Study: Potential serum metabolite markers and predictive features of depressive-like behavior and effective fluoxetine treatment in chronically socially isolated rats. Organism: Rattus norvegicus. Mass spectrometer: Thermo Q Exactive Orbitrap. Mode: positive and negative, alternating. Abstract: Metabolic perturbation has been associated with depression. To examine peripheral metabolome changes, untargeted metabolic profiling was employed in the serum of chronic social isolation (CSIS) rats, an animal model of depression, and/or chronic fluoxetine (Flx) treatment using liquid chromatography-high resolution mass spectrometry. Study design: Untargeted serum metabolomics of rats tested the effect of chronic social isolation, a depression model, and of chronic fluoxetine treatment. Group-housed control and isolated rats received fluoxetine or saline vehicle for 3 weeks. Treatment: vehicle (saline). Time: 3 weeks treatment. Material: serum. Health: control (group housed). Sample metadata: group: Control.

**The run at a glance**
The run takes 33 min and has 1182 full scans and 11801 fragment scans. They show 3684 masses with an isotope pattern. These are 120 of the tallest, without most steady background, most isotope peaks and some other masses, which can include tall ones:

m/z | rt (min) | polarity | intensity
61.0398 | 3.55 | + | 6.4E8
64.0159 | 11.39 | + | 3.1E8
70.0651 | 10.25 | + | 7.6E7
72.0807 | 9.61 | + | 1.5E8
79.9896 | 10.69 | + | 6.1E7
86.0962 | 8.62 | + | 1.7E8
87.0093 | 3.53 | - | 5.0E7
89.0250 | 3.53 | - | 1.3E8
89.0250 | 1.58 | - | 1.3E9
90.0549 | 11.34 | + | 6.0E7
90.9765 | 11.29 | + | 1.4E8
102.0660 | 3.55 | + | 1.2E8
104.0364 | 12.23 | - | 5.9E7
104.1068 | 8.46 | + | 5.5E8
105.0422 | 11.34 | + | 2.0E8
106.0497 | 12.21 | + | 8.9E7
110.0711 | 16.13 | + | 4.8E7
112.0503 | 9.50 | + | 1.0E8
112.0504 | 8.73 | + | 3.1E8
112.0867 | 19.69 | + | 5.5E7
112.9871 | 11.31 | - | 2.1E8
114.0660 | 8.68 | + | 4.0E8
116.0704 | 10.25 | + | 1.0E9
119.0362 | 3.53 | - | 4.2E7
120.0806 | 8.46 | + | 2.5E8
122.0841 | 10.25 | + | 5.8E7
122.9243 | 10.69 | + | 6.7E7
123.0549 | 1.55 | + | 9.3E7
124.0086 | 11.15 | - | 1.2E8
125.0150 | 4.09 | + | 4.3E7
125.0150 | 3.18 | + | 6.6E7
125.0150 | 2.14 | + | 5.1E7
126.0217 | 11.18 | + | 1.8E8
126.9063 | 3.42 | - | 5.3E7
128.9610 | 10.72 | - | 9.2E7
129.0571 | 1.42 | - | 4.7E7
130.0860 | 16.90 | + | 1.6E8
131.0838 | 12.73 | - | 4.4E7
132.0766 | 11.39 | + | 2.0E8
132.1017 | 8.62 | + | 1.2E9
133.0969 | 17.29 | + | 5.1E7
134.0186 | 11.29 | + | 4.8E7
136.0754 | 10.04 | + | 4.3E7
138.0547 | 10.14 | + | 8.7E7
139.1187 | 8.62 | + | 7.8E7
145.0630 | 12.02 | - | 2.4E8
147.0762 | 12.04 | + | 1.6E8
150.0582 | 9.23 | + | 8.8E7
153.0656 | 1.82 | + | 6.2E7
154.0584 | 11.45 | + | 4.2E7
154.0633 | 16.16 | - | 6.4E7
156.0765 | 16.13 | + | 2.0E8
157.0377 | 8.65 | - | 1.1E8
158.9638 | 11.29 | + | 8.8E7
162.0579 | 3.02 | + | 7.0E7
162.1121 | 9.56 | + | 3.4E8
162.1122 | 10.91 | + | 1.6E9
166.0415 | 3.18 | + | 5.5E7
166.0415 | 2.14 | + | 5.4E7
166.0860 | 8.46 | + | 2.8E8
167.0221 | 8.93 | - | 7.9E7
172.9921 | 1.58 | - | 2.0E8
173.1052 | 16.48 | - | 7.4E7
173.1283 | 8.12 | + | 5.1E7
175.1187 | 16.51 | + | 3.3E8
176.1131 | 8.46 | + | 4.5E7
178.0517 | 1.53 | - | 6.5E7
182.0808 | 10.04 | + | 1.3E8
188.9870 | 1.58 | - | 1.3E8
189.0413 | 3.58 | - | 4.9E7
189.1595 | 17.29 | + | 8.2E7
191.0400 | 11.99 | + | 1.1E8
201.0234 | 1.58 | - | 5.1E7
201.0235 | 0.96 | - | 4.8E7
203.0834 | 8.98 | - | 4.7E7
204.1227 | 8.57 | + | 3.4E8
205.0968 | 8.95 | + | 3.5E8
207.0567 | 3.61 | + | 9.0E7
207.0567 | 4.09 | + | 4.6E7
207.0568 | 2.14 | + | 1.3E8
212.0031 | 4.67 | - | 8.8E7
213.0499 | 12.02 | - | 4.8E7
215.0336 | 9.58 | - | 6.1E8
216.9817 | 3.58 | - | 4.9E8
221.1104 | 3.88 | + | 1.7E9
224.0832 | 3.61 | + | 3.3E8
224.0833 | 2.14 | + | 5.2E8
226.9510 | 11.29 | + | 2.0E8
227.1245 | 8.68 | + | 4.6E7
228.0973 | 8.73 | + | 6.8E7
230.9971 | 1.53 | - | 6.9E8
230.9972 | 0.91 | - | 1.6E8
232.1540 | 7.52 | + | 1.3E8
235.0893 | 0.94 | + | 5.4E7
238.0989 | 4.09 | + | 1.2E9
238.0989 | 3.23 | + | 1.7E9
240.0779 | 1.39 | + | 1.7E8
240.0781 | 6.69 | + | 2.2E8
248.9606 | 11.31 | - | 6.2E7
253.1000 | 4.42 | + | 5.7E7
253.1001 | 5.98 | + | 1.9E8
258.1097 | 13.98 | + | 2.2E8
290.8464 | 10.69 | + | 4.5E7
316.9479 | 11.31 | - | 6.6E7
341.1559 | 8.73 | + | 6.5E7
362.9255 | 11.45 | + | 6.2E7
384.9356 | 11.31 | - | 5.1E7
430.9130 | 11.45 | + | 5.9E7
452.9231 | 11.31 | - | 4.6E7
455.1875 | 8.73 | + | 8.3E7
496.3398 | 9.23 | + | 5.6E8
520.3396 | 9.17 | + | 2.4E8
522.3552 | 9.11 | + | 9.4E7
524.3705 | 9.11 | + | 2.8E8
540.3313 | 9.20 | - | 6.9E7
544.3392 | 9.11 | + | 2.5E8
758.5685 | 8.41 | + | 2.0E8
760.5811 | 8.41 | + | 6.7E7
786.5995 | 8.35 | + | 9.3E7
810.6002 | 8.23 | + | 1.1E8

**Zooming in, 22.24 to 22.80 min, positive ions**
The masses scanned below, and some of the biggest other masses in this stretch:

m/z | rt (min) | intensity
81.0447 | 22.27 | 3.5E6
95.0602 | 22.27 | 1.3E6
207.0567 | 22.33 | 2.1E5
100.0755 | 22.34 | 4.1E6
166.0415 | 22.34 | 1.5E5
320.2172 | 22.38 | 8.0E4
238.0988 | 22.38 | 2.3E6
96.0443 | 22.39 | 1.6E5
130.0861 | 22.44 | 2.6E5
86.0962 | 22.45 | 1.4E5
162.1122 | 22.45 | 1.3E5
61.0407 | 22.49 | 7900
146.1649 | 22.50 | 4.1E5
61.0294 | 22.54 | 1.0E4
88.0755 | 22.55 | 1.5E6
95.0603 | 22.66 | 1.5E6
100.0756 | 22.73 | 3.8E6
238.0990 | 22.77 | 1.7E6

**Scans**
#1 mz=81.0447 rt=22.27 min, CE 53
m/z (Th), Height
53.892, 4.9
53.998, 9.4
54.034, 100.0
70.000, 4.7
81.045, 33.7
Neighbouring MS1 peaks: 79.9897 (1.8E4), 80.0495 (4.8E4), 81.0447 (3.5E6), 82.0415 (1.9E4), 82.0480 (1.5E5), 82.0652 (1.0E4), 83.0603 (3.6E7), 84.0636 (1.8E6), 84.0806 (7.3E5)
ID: Ion formula C4H5N2+; adduct and structure open. Estimated probability 0.99.
Ranked candidates for C4H4N2 [M+H]+: 0.07 Pyrimidine, c1cncnc1 | 0.07 Pyrazine, c1cnccn1 | 0.86 not listed
Peaks: 81.045 = C4H5N2+ (precursor) | 54.034 = C3H4N+ (loss of HCN)

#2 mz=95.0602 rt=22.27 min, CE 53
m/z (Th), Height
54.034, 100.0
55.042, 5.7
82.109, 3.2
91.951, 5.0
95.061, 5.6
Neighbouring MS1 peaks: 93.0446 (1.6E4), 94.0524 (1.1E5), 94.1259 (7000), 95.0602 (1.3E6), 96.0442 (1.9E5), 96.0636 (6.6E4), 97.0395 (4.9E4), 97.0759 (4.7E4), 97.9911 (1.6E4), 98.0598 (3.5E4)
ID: Ion formula C5H7N2+; adduct and structure open. Estimated probability 1.00.
Peaks: 95.061 = C5H7N2+ (precursor) | 54.034 = C3H4N+ (loss of C2H3N)

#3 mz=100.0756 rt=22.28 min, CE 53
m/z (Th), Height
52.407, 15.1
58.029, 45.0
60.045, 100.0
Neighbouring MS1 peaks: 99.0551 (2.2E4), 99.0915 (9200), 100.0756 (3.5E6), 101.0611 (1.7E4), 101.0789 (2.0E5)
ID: Ion formula C5H10NO+; adduct and structure open. Estimated probability 0.99.
Peaks: 60.045 = C2H6NO+ (loss of C3H4) | 58.029 = C2H4NO+ (loss of C3H6)

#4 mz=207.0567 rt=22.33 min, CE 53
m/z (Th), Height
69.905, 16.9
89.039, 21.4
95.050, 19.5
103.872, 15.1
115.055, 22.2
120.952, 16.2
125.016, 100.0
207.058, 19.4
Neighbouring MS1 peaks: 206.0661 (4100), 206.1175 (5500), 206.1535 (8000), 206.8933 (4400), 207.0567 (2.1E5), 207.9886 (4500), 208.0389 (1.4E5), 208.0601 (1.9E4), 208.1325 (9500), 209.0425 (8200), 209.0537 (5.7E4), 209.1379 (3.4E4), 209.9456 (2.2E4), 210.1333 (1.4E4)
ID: Ion formula C12H12ClO+; adduct and structure open. Estimated probability 0.96.
Peaks: 207.058 = C12H12ClO+ (precursor) | 125.016 = C7H6Cl+ (loss of C5H6O) | 115.055 = C9H7+ (loss of C3H5ClO) | 95.050 = C6H7O+ | 89.039 = C7H5+

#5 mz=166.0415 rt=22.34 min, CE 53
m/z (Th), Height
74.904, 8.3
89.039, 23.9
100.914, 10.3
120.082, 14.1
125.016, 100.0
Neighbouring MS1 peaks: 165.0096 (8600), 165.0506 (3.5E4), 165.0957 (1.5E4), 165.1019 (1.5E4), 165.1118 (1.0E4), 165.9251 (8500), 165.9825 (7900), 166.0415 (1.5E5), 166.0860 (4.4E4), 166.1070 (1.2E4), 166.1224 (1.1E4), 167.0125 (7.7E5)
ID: Ion formula C9H9ClN+; adduct and structure open. A better scan would help confirm this. Estimated probability 0.97.
Peaks: 125.016 = C7H6Cl+ (loss of C2H3N) | 89.039 = C7H5+ (loss of C2H4ClN)

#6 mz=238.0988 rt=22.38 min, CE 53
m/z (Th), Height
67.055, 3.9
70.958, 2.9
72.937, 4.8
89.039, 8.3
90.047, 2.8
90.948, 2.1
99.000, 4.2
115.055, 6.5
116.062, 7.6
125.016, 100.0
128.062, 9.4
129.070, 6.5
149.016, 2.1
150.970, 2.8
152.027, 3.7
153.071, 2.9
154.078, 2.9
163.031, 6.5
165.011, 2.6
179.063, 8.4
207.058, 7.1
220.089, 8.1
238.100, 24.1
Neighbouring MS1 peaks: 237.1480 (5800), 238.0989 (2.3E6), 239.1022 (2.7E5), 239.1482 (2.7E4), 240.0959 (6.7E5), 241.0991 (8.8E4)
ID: Ketamine, C13H16ClNO, [M+H]+, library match (level 2). SMILES CNC1(c2ccccc2Cl)CCCCC1=O Stereochemistry is not determined.
Peaks: 238.100 = C13H17ClNO+ (precursor) | 165.011 = C9H6ClO+ (loss of C4H11N) | 163.031 = C10H8Cl+ (loss of C3H9NO) | 152.027 = C8H7ClN+ (loss of C5H10O) | 149.016 = C9H6Cl+ (loss of C4H11NO) | 129.070 = C10H9+ | 125.016 = C7H6Cl+ chlorobenzyl | 115.055 = C9H7+ | 99.000 = C5H4Cl+ | 89.039 = C7H5+ | 67.055 = C5H7+

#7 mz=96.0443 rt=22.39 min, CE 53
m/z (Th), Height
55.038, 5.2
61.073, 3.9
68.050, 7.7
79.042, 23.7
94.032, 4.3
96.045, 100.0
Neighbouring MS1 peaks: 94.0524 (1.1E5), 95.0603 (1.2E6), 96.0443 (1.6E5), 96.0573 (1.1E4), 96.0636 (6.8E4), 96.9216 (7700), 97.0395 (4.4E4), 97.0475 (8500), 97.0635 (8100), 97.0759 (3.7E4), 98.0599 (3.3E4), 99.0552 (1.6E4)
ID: Ion formula C5H6NO+; adduct and structure open. May be an in-source fragment. Estimated probability 1.00.
Peaks: 96.045 = C5H6NO+ (precursor) | 79.042 = C5H5N+• | 68.050 = C4H6N+ (loss of CO)

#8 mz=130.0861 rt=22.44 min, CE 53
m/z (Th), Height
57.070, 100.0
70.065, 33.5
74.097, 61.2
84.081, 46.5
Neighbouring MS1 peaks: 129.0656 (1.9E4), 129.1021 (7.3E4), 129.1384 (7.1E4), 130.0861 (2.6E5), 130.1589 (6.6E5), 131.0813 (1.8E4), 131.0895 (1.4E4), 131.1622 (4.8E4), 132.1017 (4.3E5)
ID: Likely formula C6H11NO2 ([M+H]+, ion C6H12NO2+). Estimated probability 0.93.
Ranked candidates for C6H11NO2 [M+H]+: 0.04 2-iminohexanoic acid, CCCCC(=N)C(=O)O | 0.04 2-imino-3-methylpentanoic acid, CCC(C)C(=N)C(=O)O | 0.03 Pipecolic acid, O=C(O)C1CCCCN1 | 0.89 not listed
Peaks: 84.081 = C5H10N+ (loss of CH2O2) | 74.097 = C4H12N+ (loss of C2O2) | 70.065 = C4H8N+ (loss of C2H4O2) | 57.070 = C4H9+ (loss of C2H3NO2)

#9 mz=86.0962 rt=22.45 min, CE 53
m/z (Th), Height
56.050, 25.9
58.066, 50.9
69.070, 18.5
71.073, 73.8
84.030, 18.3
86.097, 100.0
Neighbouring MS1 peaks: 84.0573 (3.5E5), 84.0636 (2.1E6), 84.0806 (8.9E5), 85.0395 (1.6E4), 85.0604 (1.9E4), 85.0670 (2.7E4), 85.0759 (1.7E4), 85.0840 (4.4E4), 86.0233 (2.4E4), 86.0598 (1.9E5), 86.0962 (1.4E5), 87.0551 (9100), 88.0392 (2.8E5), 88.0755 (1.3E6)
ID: Ion formula C5H12N+; adduct and structure open. Estimated probability 1.00.
Peaks: 86.097 = C5H12N+ (precursor) | 69.070 = C5H9+ (loss of NH3) | 58.066 = C3H8N+ (loss of C2H4) | 56.050 = C3H6N+ (loss of C2H6)

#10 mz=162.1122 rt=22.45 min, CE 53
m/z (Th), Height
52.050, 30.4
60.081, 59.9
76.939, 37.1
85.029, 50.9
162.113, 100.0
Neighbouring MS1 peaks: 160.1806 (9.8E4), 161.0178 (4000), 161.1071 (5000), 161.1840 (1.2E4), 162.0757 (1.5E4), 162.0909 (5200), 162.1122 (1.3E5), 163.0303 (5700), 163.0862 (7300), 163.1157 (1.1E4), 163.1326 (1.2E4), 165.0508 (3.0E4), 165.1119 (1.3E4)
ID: Ion formula C7H16NO3+; adduct and structure open. Estimated probability 0.94.
Peaks: 162.113 = C7H16NO3+ (precursor) | 85.029 = C4H5O2+ | 60.081 = C3H10N+

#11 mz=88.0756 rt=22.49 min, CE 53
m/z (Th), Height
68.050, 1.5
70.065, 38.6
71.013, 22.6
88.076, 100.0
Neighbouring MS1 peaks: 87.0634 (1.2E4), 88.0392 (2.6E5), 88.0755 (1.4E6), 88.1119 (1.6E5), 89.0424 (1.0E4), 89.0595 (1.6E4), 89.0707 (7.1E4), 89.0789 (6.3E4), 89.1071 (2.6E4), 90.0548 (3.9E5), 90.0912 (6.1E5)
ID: Likely formula C4H9NO ([M+H]+, ion C4H10NO+). Estimated probability 0.93.
Ranked candidates for C4H9NO [M+H]+: 0.17 2-(1-Aziridinyl)ethanol, OCCN1CC1 | 0.06 pyrrolidin-3-ol, OC1CCNC1 | 0.06 Morpholine, C1COCCN1 | 0.04 3-aminobutan-2-one, CC(=O)C(C)N | 0.67 not listed
Peaks: 88.076 = C4H10NO+ (precursor) | 70.065 = C4H8N+ (loss of H2O)

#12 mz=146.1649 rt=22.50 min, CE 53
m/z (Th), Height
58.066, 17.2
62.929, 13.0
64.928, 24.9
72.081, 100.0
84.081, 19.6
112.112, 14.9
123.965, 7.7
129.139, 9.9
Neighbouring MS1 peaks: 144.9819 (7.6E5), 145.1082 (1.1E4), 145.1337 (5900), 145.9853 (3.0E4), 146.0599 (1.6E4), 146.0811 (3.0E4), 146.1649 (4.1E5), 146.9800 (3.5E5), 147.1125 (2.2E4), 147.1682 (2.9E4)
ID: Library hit: spermidine; C7H19N3; [M+H]+; C(N)CCNCCCCN. Class: Organic nitrogen compounds / Organonitrogen compounds.
Peaks: 72.081 = C4H10N+ (loss of C3H10N2) | 58.066 = C3H8N+ (loss of C4H12N2)

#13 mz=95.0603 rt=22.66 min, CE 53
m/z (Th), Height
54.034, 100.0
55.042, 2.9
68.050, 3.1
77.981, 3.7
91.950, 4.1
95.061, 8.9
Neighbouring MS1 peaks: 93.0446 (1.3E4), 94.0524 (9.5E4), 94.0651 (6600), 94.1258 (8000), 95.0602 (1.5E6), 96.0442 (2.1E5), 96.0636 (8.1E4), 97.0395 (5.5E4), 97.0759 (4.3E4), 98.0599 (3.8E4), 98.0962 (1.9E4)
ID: Ion formula C5H7N2+; adduct and structure open. Estimated probability 1.00.
Peaks: 95.061 = C5H7N2+ (precursor) | 54.034 = C3H4N+ (loss of C2H3N)

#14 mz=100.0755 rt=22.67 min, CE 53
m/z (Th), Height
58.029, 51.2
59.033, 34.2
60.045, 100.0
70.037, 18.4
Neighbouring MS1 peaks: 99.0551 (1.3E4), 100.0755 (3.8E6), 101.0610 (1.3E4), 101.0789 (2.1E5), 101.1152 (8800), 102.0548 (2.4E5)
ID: Ion formula C5H10NO+; adduct and structure open. Estimated probability 1.00.
Peaks: 60.045 = C2H6NO+ (loss of C3H4) | 58.029 = C2H4NO+ (loss of C3H6)

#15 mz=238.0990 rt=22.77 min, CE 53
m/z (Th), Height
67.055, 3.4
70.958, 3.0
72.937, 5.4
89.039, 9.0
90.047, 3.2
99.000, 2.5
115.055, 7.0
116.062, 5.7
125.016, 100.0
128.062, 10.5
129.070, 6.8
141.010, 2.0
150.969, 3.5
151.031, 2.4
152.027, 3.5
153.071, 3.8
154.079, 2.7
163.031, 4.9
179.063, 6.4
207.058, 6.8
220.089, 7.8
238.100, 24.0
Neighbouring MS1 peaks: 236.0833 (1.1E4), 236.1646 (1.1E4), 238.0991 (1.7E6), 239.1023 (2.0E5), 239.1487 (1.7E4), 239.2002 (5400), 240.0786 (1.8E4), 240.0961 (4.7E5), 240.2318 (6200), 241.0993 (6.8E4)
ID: [M+H]+ of Ketamine (C13H16ClNO); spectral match. CNC1(c2ccccc2Cl)CCCCC1=O A positional isomer or stereoisomer could give the same spectrum. Class: Benzene and substituted derivatives.
Peaks: 238.100 = C13H17ClNO+ (precursor) | 163.031 = C10H8Cl+ (loss of C3H9NO) | 152.027 = C8H7ClN+ (loss of C5H10O) | 151.031 = C9H8Cl+ (loss of C4H9NO) | 141.010 = C7H6ClO+ (loss of C6H11N) | 129.070 = C10H9+ | 128.062 = C10H8+• | 125.016 = C7H6Cl+ chlorobenzyl | 115.055 = C9H7+ | 99.000 = C5H4Cl+ | 89.039 = C7H5+ | 67.055 = C5H7+

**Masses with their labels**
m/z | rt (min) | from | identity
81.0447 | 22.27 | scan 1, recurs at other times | C4H5N2+ (perhaps background, or a peak's tail)
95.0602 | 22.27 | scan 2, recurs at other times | C5H7N2+ (perhaps background, or a peak's tail)
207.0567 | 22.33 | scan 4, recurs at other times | C12H12ClO+ (perhaps background, or a peak's tail)
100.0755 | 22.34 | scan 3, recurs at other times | C5H10NO+ (perhaps background, or a peak's tail)
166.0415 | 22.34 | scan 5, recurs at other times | probably C9H9ClN+ (perhaps background, or a peak's tail)
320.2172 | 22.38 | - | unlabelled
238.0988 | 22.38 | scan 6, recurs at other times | putatively Ketamine, C13H16ClNO [M+H]+ (perhaps background, or a peak's tail)
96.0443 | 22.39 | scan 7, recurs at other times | C5H6NO+ (perhaps background, or a peak's tail)
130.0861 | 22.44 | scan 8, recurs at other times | probably C6H11NO2 [M+H]+ (perhaps background, or a peak's tail)
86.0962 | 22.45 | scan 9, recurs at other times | C5H12N+ (perhaps background, or a peak's tail)
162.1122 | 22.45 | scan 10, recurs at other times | C7H16NO3+ (perhaps background, or a peak's tail)
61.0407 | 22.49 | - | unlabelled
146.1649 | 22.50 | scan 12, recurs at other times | putatively spermidine, C7H19N3 [M+H]+ (perhaps background, or a peak's tail)
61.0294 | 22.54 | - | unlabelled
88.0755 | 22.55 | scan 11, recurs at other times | probably C4H9NO [M+H]+ (perhaps background, or a peak's tail)
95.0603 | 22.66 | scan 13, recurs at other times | C5H7N2+ (perhaps background, or a peak's tail)
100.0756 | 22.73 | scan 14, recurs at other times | C5H10NO+ (perhaps background, or a peak's tail)
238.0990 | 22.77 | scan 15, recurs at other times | putatively Ketamine, C13H16ClNO [M+H]+ (perhaps background, or a peak's tail)